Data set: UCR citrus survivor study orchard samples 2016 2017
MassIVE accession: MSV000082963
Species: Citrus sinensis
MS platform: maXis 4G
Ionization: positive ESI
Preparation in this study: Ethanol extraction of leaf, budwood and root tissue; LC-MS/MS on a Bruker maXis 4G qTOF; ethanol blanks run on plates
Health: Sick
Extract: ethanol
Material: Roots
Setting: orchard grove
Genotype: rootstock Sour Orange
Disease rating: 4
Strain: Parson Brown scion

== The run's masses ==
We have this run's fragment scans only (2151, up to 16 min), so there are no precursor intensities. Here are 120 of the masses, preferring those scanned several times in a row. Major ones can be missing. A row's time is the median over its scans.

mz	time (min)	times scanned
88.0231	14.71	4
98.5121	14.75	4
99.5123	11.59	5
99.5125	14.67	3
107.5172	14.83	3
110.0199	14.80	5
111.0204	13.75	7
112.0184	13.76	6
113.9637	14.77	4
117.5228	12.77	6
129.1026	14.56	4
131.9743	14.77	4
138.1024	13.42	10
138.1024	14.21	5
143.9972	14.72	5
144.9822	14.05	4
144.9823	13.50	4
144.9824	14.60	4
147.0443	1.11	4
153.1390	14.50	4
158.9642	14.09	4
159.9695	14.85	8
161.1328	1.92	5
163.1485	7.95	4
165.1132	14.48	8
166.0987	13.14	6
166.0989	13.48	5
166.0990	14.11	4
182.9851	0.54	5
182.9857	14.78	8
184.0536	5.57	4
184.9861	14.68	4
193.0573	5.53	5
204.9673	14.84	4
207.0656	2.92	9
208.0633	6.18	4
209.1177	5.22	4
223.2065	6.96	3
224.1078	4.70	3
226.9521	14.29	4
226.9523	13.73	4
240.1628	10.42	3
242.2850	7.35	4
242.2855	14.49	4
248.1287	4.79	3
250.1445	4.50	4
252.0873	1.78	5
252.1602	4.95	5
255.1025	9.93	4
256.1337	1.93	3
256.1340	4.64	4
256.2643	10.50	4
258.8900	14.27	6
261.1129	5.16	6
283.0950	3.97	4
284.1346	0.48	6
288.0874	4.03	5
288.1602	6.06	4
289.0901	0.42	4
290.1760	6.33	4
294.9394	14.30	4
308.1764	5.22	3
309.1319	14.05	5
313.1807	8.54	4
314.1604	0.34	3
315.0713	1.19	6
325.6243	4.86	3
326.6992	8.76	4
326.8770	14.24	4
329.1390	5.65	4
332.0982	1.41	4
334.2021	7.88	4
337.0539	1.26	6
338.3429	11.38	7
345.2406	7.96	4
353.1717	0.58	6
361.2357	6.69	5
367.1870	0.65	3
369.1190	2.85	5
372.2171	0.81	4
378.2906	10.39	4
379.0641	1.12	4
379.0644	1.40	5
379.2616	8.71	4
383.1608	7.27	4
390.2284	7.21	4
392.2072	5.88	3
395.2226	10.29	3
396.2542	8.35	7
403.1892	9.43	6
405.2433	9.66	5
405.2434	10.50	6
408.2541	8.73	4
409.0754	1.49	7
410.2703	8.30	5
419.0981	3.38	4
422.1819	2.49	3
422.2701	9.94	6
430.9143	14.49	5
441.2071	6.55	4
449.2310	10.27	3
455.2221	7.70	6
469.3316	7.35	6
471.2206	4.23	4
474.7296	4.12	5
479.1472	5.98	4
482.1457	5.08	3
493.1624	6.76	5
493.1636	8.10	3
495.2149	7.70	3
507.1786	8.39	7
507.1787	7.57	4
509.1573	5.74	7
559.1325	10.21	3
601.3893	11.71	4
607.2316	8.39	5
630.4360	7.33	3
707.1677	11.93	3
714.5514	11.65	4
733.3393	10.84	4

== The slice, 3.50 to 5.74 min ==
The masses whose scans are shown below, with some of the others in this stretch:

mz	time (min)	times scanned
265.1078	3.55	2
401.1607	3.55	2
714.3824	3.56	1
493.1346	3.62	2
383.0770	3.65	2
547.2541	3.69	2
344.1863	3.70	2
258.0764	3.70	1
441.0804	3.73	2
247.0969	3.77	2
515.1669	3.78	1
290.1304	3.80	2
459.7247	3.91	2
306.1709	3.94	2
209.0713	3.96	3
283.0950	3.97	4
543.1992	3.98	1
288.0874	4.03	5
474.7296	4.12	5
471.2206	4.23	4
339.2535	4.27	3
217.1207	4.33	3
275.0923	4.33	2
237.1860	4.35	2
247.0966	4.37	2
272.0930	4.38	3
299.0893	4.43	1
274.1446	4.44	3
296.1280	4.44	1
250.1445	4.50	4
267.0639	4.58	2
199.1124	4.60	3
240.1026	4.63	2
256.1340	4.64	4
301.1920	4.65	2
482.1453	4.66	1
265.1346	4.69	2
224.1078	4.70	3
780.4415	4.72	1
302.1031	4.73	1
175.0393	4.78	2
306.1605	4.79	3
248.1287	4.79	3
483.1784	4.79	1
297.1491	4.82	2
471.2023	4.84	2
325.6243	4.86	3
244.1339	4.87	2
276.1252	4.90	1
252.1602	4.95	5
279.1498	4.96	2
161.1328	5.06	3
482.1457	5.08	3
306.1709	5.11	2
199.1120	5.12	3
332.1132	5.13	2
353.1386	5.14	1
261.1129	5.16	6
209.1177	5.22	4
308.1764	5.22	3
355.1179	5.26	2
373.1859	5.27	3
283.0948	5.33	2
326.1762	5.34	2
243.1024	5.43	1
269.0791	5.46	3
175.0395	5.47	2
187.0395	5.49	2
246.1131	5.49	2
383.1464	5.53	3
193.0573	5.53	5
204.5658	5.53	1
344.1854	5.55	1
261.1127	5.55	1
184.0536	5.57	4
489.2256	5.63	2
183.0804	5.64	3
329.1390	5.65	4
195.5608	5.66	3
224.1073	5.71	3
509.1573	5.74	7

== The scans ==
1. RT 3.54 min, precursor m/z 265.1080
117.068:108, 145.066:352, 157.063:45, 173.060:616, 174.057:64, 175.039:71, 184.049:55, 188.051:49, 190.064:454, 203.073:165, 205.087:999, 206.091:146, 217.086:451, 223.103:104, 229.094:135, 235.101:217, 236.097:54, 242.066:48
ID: Best ion formula, uncertain: C14H17O5+. This scan alone may not settle the call.
Peaks: 217.086 = C13H13O3+ (loss of CH4O2) | 205.087 = C12H13O3+ (loss of C2H4O2) | 175.039 = C10H7O3+ (loss of C4H10O2) | 173.060 = C11H9O2+ (loss of C3H8O3) | 145.066 = C10H9O+ (loss of C4H8O4)

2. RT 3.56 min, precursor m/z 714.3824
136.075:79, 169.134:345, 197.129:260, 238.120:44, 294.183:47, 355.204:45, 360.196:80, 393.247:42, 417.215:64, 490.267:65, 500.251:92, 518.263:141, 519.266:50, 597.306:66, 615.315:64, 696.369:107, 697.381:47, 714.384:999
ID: C35H52N7O9+; most likely C35H51N7O9 as [M+H]+. No structure assigned.
Peaks: 714.384 = precursor | 696.369 = C35H50N7O8+ (loss of H2O) | 615.315 = C30H43N6O8+ (loss of C5H9NO) | 500.251 = C25H34N5O6+ | 238.120 = C11H16N3O3+ | 197.129 = C10H17N2O2+ | 169.134 = C9H17N2O+
Possible structures for C35H51N7O9 [M+H]+ (probability): CC(C)C1NC(=O)C2CCCN2C(=O)C(C(C)C)NC(=O)C2CCCN2C(=O)C(C(C)O)NC(=O)CNC(=O)C(Cc2ccc(O)cc2)NC1=O (in silico): 0.21 | not listed: 0.79

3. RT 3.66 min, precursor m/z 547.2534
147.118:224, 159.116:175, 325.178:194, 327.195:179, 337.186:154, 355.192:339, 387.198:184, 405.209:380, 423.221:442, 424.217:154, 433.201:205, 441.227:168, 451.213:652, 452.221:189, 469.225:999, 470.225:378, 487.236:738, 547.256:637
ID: Ion formula C29H39O10+; adduct and structure open.
Peaks: 547.256 = precursor | 487.236 = C27H35O8+ (loss of C2H4O2) | 469.225 = C27H33O7+ (loss of C2H6O3) | 451.213 = C27H31O6+ | 441.227 = C26H33O6+ (loss of C3H6O4) | 433.201 = C27H29O5+ | 355.192 = C22H27O4+ (loss of C7H12O6) | 337.186 = C15H29O8+ | 327.195 = C21H27O3+ | 325.178 = C21H25O3+ | 159.116 = C12H15+

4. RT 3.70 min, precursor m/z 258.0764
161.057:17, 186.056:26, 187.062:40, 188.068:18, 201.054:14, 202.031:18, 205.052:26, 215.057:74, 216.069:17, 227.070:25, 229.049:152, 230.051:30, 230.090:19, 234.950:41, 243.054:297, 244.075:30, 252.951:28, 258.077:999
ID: Best ion formula, uncertain: C14H12NO4+.
Peaks: 258.077 = precursor | 229.049 = C13H9O4+ (loss of CH3N) | 201.054 = C12H9O3+ (loss of C2H3NO) | 186.056 = C11H8NO2+ (loss of C3H4O2)
Possible structures for C14H11NO4 [M+H]+ (probability): 4-hydroxy-9-methoxy-1-methylbenzo[f]indole-2,3-dione, COc1c2c(c(O)c3ccccc13)C(=O)C(=O)N2C: 0.09 | 3-amino-7,9-dihydroxy-1-methylbenzo[c]chromen-6-one, Cc1cc(N)cc2oc(=O)c3c(O)cc(O)cc3c12: 0.04 | 1,3,5-Trihydroxy-10-methylacridone, Cn1c2cc(O)cc(O)c2c(=O)c2cccc(O)c21: 0.03 | not listed: 0.84

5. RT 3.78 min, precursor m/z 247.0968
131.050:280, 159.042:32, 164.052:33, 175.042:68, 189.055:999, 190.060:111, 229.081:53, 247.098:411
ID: [M+H]+ of C14H14O4; best candidate, uncertain: Diallyl phthalate, C=CCOC(=O)c1ccccc1C(=O)OCC=C. This scan alone may not settle the call.
Peaks: 247.098 = precursor | 189.055 = C11H9O3+ (loss of C3H6O) | 131.050 = C9H7O+ (loss of C5H8O3)
Possible structures for C14H14O4 [M+H]+ (probability): Diallyl phthalate, C=CCOC(=O)c1ccccc1C(=O)OCC=C: 0.52 | not listed: 0.48

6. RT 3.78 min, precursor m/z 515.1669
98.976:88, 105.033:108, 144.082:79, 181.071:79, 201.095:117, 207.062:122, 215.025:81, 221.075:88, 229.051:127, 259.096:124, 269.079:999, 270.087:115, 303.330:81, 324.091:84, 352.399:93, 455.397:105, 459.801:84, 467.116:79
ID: Appears at about the same time as scan 5, and the two masses fit one molecule, C14H14O4, as [M+H]+ there and [2M+Na]+ here. That would make the ion C28H28NaO8+.
Peaks: 229.051 = C13H9O4+ | 207.062 = C9H12NaO4+ | 181.071 = C6H13O6+ | 105.033 = C7H5O+

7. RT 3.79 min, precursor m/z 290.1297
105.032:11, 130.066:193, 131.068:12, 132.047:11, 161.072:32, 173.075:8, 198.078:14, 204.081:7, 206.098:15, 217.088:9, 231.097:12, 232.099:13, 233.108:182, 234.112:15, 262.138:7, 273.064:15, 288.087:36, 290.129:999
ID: C18H16N3O+; most likely C18H15N3O as [M+H]+. No structure assigned.
Peaks: 290.129 = precursor | 233.108 = C16H13N2+ (loss of C2H3NO) | 206.098 = C15H12N+ (loss of C3H4N2O) | 161.072 = C9H9N2O+ (loss of C9H7N) | 130.066 = C9H8N+ (loss of C9H8N2O)

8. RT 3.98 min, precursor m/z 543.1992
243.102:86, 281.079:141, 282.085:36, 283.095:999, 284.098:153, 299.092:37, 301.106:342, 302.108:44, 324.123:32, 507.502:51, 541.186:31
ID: Ion formula C30H32NaO8+; adduct and structure open.
Peaks: 243.102 = C15H15O3+

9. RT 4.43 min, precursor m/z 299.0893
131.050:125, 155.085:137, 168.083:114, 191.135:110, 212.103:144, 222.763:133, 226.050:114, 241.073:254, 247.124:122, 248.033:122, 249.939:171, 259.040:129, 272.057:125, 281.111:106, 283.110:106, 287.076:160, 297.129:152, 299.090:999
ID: Best ion formula, uncertain: C15H16NaO5+. Another ion of the same compound would help confirm this. Much of the strong signal is not assigned to this ion.

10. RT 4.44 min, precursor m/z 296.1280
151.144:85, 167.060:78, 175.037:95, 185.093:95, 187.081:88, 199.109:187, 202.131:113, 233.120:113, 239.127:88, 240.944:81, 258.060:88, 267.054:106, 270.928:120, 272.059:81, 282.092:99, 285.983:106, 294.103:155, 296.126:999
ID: Best ion formula, uncertain: C16H19NNaO3+. Another ion of the same compound would help confirm this.

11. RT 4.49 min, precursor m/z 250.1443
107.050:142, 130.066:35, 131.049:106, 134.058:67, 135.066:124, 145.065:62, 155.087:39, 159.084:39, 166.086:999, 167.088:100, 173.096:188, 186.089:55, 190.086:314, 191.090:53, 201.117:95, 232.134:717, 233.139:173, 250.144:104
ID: Ion formula C14H20NO3+; adduct and structure open. Likely class: Phenol ethers.
Peaks: 250.144 = precursor | 232.134 = C14H18NO2+ (loss of H2O) | 190.086 = C11H12NO2+ (loss of C3H8O) | 173.096 = C12H13O+ (loss of C2H7NO2) | 166.086 = C9H12NO2+ (loss of C5H8O) | 145.065 = C10H9O+ (loss of C4H11NO2) | 131.049 = C9H7O+ (loss of C5H13NO2) | 107.050 = C7H7O+ (loss of C7H13NO2)

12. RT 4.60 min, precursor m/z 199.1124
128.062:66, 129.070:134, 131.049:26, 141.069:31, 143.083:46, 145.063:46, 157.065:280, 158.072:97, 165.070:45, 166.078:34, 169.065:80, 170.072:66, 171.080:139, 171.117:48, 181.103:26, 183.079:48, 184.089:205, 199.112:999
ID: Ion formula C14H15O+; adduct and structure open.
Peaks: 199.112 = precursor | 183.079 = C13H11O+ (loss of CH4) | 181.103 = C14H13+ (loss of H2O) | 171.117 = C13H15+ (loss of CO) | 171.080 = C12H11O+ (loss of C2H4) | 169.065 = C12H9O+ (loss of C2H6) | 165.070 = C13H9+ | 157.065 = C11H9O+ (loss of C3H6) | 141.069 = C11H9+ (loss of C3H6O) | 131.049 = C9H7O+ (loss of C5H8) | 129.070 = C10H9+ (loss of C4H6O)

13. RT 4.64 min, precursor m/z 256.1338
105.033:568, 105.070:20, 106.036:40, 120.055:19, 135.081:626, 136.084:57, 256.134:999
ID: Ion formula C16H18NO2+; adduct and structure open. Likely class: Benzene and substituted derivatives.
Peaks: 256.134 = precursor | 135.081 = C9H11O+ (loss of C7H7NO) | 105.033 = C7H5O+ (loss of C9H13NO)

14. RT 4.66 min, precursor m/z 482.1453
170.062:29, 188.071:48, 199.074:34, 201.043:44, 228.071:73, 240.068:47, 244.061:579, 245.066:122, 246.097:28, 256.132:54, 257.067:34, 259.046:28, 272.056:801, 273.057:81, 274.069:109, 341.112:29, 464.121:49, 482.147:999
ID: C25H24NO9+; most likely C25H23NO9 as [M+H]+. No structure assigned.
Peaks: 482.147 = precursor | 272.056 = C14H10NO5+ | 257.067 = C11H13O7+ | 256.132 = C16H18NO2+ | 244.061 = C13H10NO4+ | 228.071 = C6H14NO8+ | 199.074 = C13H11O2+ | 188.071 = C11H10NO2+

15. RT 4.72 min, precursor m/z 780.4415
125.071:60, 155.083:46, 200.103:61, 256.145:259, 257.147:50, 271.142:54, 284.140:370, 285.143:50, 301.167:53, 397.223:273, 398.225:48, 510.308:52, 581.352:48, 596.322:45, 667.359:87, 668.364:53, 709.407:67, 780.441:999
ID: C39H58N9O8+; most likely C39H57N9O8 as [M+H]+. No structure assigned. Likely class: Carboxylic acids and derivatives.
Peaks: 780.441 = precursor | 709.407 = C36H53N8O7+ (loss of C3H5NO) | 284.140 = C16H18N3O2+ | 256.145 = C15H18N3O+ | 200.103 = C8H14N3O3+ | 155.083 = C7H11N2O2+ | 125.071 = C6H9N2O+

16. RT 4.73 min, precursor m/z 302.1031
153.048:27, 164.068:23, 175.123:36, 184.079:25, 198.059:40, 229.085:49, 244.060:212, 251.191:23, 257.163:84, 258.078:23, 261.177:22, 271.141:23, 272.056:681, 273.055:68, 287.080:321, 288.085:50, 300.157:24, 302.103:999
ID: C16H16NO5+; most likely C16H15NO5 as [M+H]+. No structure assigned. Likely class: Quinolines and derivatives.
Peaks: 302.103 = precursor | 272.056 = C14H10NO5+ (loss of C2H6) | 244.060 = C13H10NO4+ (loss of C3H6O) | 229.085 = C14H13O3+ (loss of C2H3NO2)
Possible structures for C16H15NO5 [M+H]+ (probability): Citrusinine I, COc1cc(O)c2c(=O)c3cccc(O)c3n(C)c2c1OC: 0.24 | Citpressine I, COc1cc(O)c2c(=O)c3ccc(O)c(OC)c3n(C)c2c1: 0.10 | 1,5-dihydroxy-2,3-dimethoxy-10-methyl-9-acridone, COc1cc2c(c(O)c1OC)c(=O)c1cccc(O)c1n2C: 0.09 | not listed: 0.57

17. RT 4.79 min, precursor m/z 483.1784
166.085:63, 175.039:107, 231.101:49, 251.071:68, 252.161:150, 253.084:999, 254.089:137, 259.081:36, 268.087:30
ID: Best ion formula, uncertain: C28H28NaO6+.
Peaks: 251.071 = C16H11O3+ | 175.039 = C10H7O3+

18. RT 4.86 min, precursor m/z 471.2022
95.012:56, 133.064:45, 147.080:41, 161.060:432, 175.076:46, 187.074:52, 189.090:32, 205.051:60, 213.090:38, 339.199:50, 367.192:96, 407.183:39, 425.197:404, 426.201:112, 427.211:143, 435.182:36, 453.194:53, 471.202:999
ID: C26H30O8, [M+H]+: Limonin or an isomer (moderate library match). CC1(C)OC2CC(=O)OCC23C1CC(=O)C1(C)C3CCC2(C)C(c3ccoc3)OC(=O)C3OC321. Compound class: Lipids and lipid-like molecules / Prenol lipids.
Peaks: 471.202 = precursor | 453.194 = C26H29O7+ (loss of H2O) | 435.182 = C26H27O6+ (loss of 2 H2O) | 427.211 = C25H31O6+ (loss of CO2) | 425.197 = C25H29O6+ (loss of CH2O2) | 407.183 = C25H27O5+ (loss of CH2O2 + H2O) | 367.192 = C23H27O4+ (loss of C3H4O4) | 339.199 = C22H27O3+ (loss of C4H4O5) | 213.090 = C14H13O2+ | 205.051 = C11H9O4+ | 187.074 = C12H11O2+ | 175.076 = C11H11O2+ | 161.060 = C10H9O2+ | 147.080 = C10H11O+ | 133.064 = C9H9O+ | 95.012 = C5H3O2+

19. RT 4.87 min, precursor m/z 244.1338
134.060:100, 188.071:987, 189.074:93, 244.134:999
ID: C15H18NO2+; most likely C15H17NO2 as [M+H]+. No structure assigned.
Peaks: 244.134 = precursor | 188.071 = C11H10NO2+ (loss of C4H8) | 134.060 = C8H8NO+ (loss of C7H10O)
Possible structures for C15H17NO2 [M+H]+ (probability): Cn1c(=O)c2c(c3ccccc31)OC(C)(C)CC2: 0.20 | not listed: 0.80

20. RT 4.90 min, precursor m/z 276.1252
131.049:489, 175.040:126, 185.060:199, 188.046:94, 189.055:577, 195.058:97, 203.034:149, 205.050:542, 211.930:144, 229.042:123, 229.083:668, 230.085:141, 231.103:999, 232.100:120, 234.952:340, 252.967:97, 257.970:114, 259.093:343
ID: Best ion formula, uncertain: C15H18NO4+. This scan alone may not settle the call.
Peaks: 231.103 = C14H15O3+ (loss of CH3NO) | 205.050 = C11H9O4+ (loss of C4H9N) | 203.034 = C11H7O4+ (loss of C4H11N) | 189.055 = C11H9O3+ (loss of C4H9NO) | 185.060 = C12H9O2+ (loss of C3H9NO2) | 175.040 = C10H7O3+ (loss of C5H11NO) | 131.049 = C9H7O+ (loss of C6H11NO3)

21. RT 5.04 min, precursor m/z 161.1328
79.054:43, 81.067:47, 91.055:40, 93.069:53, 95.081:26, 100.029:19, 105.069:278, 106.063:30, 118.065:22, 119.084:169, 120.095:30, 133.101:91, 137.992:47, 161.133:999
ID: Ion formula C12H17+; adduct and structure open.
Peaks: 161.133 = precursor | 133.101 = C10H13+ (loss of C2H4) | 119.084 = C9H11+ (loss of C3H6) | 105.069 = C8H9+ (loss of C4H8) | 93.069 = C7H9+ (loss of C5H8) | 91.055 = C7H7+ (loss of C5H10) | 79.054 = C6H7+ (loss of C6H10)

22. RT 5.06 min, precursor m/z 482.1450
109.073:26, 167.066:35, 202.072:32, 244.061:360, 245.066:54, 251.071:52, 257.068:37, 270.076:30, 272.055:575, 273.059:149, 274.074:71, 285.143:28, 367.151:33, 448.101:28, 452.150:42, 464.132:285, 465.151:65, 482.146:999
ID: C25H24NO9+; most likely C25H23NO9 as [M+H]+. No structure assigned.
Peaks: 482.146 = precursor | 464.132 = C25H22NO8+ (loss of H2O) | 448.101 = C24H18NO8+ | 272.055 = C14H10NO5+ | 270.076 = C15H12NO4+ | 251.071 = C16H11O3+ | 244.061 = C13H10NO4+ | 202.072 = C8H12NO5+

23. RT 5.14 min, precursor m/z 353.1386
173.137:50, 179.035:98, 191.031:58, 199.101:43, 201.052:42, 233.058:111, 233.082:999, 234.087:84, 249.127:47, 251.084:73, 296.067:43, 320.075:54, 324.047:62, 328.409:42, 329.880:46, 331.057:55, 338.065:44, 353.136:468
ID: C21H21O5+; most likely C21H20O5 as [M+H]+. No structure assigned.
Peaks: 353.136 = precursor | 251.084 = C20H11+ | 249.127 = C18H17O+ (loss of C3H4O4) | 233.082 = C13H13O4+ (loss of C8H8O) | 233.058 = C16H9O2+ (loss of C5H12O3) | 179.035 = C9H7O4+ (loss of C12H14O)

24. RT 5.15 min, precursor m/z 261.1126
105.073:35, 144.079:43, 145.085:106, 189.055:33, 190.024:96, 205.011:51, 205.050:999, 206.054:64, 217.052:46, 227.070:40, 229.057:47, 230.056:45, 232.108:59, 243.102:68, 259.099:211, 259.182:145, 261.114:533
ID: C15H17O4+; most likely C15H16O4 as [M+H]+. No structure assigned.
Peaks: 261.114 = precursor | 243.102 = C15H15O3+ (loss of H2O) | 227.070 = C14H11O3+ | 205.050 = C11H9O4+ (loss of C4H8) | 145.085 = C7H13O3+ (loss of C8H4O)

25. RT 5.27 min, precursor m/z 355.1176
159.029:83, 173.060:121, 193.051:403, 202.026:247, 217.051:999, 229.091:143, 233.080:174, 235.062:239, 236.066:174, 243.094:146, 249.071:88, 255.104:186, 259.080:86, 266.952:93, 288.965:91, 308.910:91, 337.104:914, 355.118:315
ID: Ion formula C20H19O6+; adduct and structure open.
Peaks: 337.104 = C20H17O5+ (loss of H2O) | 235.062 = C12H11O5+ (loss of C8H8O) | 233.080 = C13H13O4+ (loss of C7H6O2) | 217.051 = C12H9O4+ (loss of C8H10O2) | 193.051 = C10H9O4+ (loss of C10H10O2) | 173.060 = C11H9O2+ (loss of C9H10O4) | 159.029 = C6H7O5+ (loss of C14H12O)
Possible structures for C20H18O6 [M+H]+ (probability): CCOc1cc(C=C2C(=O)OC(C)(c3ccccc3)OC2=O)ccc1O: 0.06 | COc1ccc(OC)c(C=C2C(=O)OC(C)(c3ccccc3)OC2=O)c1: 0.06 | CC(=CCc1c(O)ccc2c1OC(c1ccc(O)cc1)CC2=O)C(=O)O: 0.05 | not listed: 0.83

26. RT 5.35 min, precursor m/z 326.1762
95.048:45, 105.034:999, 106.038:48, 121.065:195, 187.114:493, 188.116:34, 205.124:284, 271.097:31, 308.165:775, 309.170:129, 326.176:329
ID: C20H24NO3+; most likely C20H23NO3 as [M+H]+. No structure assigned.
Peaks: 326.176 = precursor | 308.165 = C20H22NO2+ (loss of H2O) | 205.124 = C13H17O2+ (loss of C7H7NO) | 121.065 = C8H9O+ | 105.034 = C7H5O+ | 95.048 = C6H7O+

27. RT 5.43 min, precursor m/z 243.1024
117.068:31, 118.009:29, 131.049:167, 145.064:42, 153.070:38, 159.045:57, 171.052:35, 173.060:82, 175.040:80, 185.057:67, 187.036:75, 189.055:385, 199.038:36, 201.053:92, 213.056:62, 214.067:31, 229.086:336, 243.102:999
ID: Ion formula C15H15O3+; adduct and structure open. Likely class: Coumarins and derivatives.
Peaks: 243.102 = precursor | 229.086 = C14H13O3+ (loss of CH2) | 213.056 = C13H9O3+ (loss of C2H6) | 201.053 = C12H9O3+ (loss of C3H6) | 199.038 = C12H7O3+ (loss of C3H8) | 189.055 = C11H9O3+ (loss of C4H6) | 175.040 = C10H7O3+ (loss of C5H8) | 173.060 = C11H9O2+ (loss of C4H6O) | 159.045 = C10H7O2+ (loss of C5H8O) | 153.070 = C12H9+ (loss of C3H6O3) | 145.064 = C10H9O+ (loss of C5H6O2) | 131.049 = C9H7O+ (loss of C6H8O2)

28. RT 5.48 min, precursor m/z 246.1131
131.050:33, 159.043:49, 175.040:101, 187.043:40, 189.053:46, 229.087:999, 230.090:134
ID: Ion formula C14H16NO3+; adduct and structure open.
Peaks: 229.087 = C14H13O3+ (loss of NH3) | 189.053 = C11H9O3+ (loss of C3H7N) | 175.040 = C10H7O3+ (loss of C4H9N) | 159.043 = C10H7O2+ (loss of C4H9NO)

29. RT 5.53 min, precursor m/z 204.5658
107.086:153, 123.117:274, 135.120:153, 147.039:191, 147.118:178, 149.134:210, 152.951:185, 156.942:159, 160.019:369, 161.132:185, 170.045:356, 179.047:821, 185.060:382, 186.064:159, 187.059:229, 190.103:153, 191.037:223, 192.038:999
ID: Unassigned.

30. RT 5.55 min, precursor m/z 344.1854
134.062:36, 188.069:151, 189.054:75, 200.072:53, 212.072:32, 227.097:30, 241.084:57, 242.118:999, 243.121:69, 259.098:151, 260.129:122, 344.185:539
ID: Ion formula C20H26NO4+; adduct and structure open. Likely class: Quinolines and derivatives.
Peaks: 344.185 = precursor | 260.129 = C15H18NO3+ (loss of C5H8O) | 259.098 = C15H15O4+ (loss of C5H11N) | 242.118 = C15H16NO2+ (loss of C5H10O2) | 241.084 = C15H13O3+ (loss of C5H13NO) | 200.072 = C12H10NO2+ (loss of C8H16O2) | 189.054 = C11H9O3+ (loss of C9H17NO)

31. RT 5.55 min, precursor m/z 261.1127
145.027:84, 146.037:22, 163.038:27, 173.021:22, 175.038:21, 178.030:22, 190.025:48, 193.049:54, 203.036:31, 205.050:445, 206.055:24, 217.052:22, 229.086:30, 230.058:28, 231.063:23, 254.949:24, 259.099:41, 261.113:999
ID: C15H17O4+; most likely C15H16O4 as [M+H]+. No structure assigned. Likely class: Coumarins and derivatives.
Peaks: 261.113 = precursor | 229.086 = C14H13O3+ (loss of CH4O) | 205.050 = C11H9O4+ (loss of C4H8) | 193.049 = C10H9O4+ (loss of C5H8) | 175.038 = C10H7O3+ (loss of C5H10O) | 163.038 = C9H7O3+ (loss of C6H10O) | 145.027 = C9H5O2+ (loss of C6H12O2)
Possible structures for C15H16O4 [M+H]+ (probability): 8-hydroxy-7-methoxy-6-(3-methylbut-2-enyl)chromen-2-one, COc1c(CC=C(C)C)cc2ccc(=O)oc2c1O: 0.23 | not listed: 0.77

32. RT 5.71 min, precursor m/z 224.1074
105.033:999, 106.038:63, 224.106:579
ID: Ion formula C15H14NO+; adduct and structure open.
Peaks: 224.106 = precursor | 105.033 = C7H5O+ (loss of C8H9N)

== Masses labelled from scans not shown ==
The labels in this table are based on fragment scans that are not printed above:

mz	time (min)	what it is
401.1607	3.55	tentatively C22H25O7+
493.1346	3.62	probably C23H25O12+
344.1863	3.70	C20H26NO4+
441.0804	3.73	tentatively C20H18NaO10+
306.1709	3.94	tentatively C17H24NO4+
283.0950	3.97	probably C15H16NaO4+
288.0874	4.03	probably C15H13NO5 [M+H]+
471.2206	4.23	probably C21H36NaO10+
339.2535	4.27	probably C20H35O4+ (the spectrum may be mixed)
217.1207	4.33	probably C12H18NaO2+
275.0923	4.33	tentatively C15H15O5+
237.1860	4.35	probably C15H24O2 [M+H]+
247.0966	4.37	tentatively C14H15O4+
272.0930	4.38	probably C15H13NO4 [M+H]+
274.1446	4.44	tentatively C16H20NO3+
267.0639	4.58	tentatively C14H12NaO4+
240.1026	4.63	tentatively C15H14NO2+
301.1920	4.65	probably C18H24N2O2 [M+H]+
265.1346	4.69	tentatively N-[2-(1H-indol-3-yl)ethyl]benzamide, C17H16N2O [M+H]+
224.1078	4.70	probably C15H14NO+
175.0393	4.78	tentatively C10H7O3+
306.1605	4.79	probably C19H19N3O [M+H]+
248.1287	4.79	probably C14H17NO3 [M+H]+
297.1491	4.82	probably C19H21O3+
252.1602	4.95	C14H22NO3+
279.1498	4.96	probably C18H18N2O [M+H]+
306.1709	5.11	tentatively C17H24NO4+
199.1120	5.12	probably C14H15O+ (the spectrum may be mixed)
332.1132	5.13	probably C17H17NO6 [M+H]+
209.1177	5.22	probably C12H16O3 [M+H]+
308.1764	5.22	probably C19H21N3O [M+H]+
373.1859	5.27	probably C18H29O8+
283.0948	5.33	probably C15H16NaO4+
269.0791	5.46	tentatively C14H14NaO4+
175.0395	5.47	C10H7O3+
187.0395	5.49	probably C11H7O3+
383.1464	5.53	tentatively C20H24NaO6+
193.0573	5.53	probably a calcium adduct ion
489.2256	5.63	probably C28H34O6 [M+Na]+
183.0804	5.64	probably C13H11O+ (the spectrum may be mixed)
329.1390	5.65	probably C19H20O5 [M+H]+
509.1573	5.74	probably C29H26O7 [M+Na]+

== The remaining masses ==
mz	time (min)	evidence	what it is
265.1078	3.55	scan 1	tentatively C14H17O5+
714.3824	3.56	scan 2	probably C35H51N7O9 [M+H]+
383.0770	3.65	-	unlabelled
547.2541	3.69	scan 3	C29H39O10+
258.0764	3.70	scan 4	tentatively C14H12NO4+
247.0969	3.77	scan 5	tentatively Diallyl phthalate, C14H14O4 [M+H]+, usually a lab contaminant
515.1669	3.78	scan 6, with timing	probably [2M+Na]+ of the molecule that gives 247.0969 (tentatively Diallyl phthalate), usually a lab contaminant
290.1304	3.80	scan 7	probably C18H15N3O [M+H]+
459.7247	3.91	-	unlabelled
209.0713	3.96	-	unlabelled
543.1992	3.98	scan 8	C30H32NaO8+
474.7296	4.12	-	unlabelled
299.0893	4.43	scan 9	tentatively C15H16NaO5+ (the spectrum may be mixed)
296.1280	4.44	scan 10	tentatively C16H19NNaO3+
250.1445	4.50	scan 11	C14H20NO3+
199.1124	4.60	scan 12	C14H15O+
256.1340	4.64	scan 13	C16H18NO2+
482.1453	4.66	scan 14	probably C25H23NO9 [M+H]+
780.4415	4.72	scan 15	probably C39H57N9O8 [M+H]+
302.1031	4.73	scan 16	probably C16H15NO5 [M+H]+
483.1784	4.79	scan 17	tentatively C28H28NaO6+
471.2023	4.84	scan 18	tentatively Limonin or an isomer, C26H30O8 [M+H]+
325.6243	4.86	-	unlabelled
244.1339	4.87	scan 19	probably C15H17NO2 [M+H]+
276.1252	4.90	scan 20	tentatively C15H18NO4+
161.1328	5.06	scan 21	C12H17+
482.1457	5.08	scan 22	probably C25H23NO9 [M+H]+
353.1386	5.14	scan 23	probably C21H20O5 [M+H]+
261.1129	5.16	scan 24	probably C15H16O4 [M+H]+
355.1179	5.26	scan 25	C20H19O6+
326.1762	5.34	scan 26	probably C20H23NO3 [M+H]+
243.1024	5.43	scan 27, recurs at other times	C15H15O3+ (perhaps background, or a peak's tail)
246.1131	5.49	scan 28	C14H16NO3+
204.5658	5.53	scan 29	unlabelled
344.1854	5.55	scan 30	C20H26NO4+
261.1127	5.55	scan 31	probably C15H16O4 [M+H]+
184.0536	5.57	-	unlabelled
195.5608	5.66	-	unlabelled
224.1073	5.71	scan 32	C15H14NO+

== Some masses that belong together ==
- At 3.77 min, 2 masses probably come from one molecule, tentatively Diallyl phthalate (C14H14O4), usually a lab contaminant: 247.0969 [M+H]+ and 515.1669 [2M+Na]+.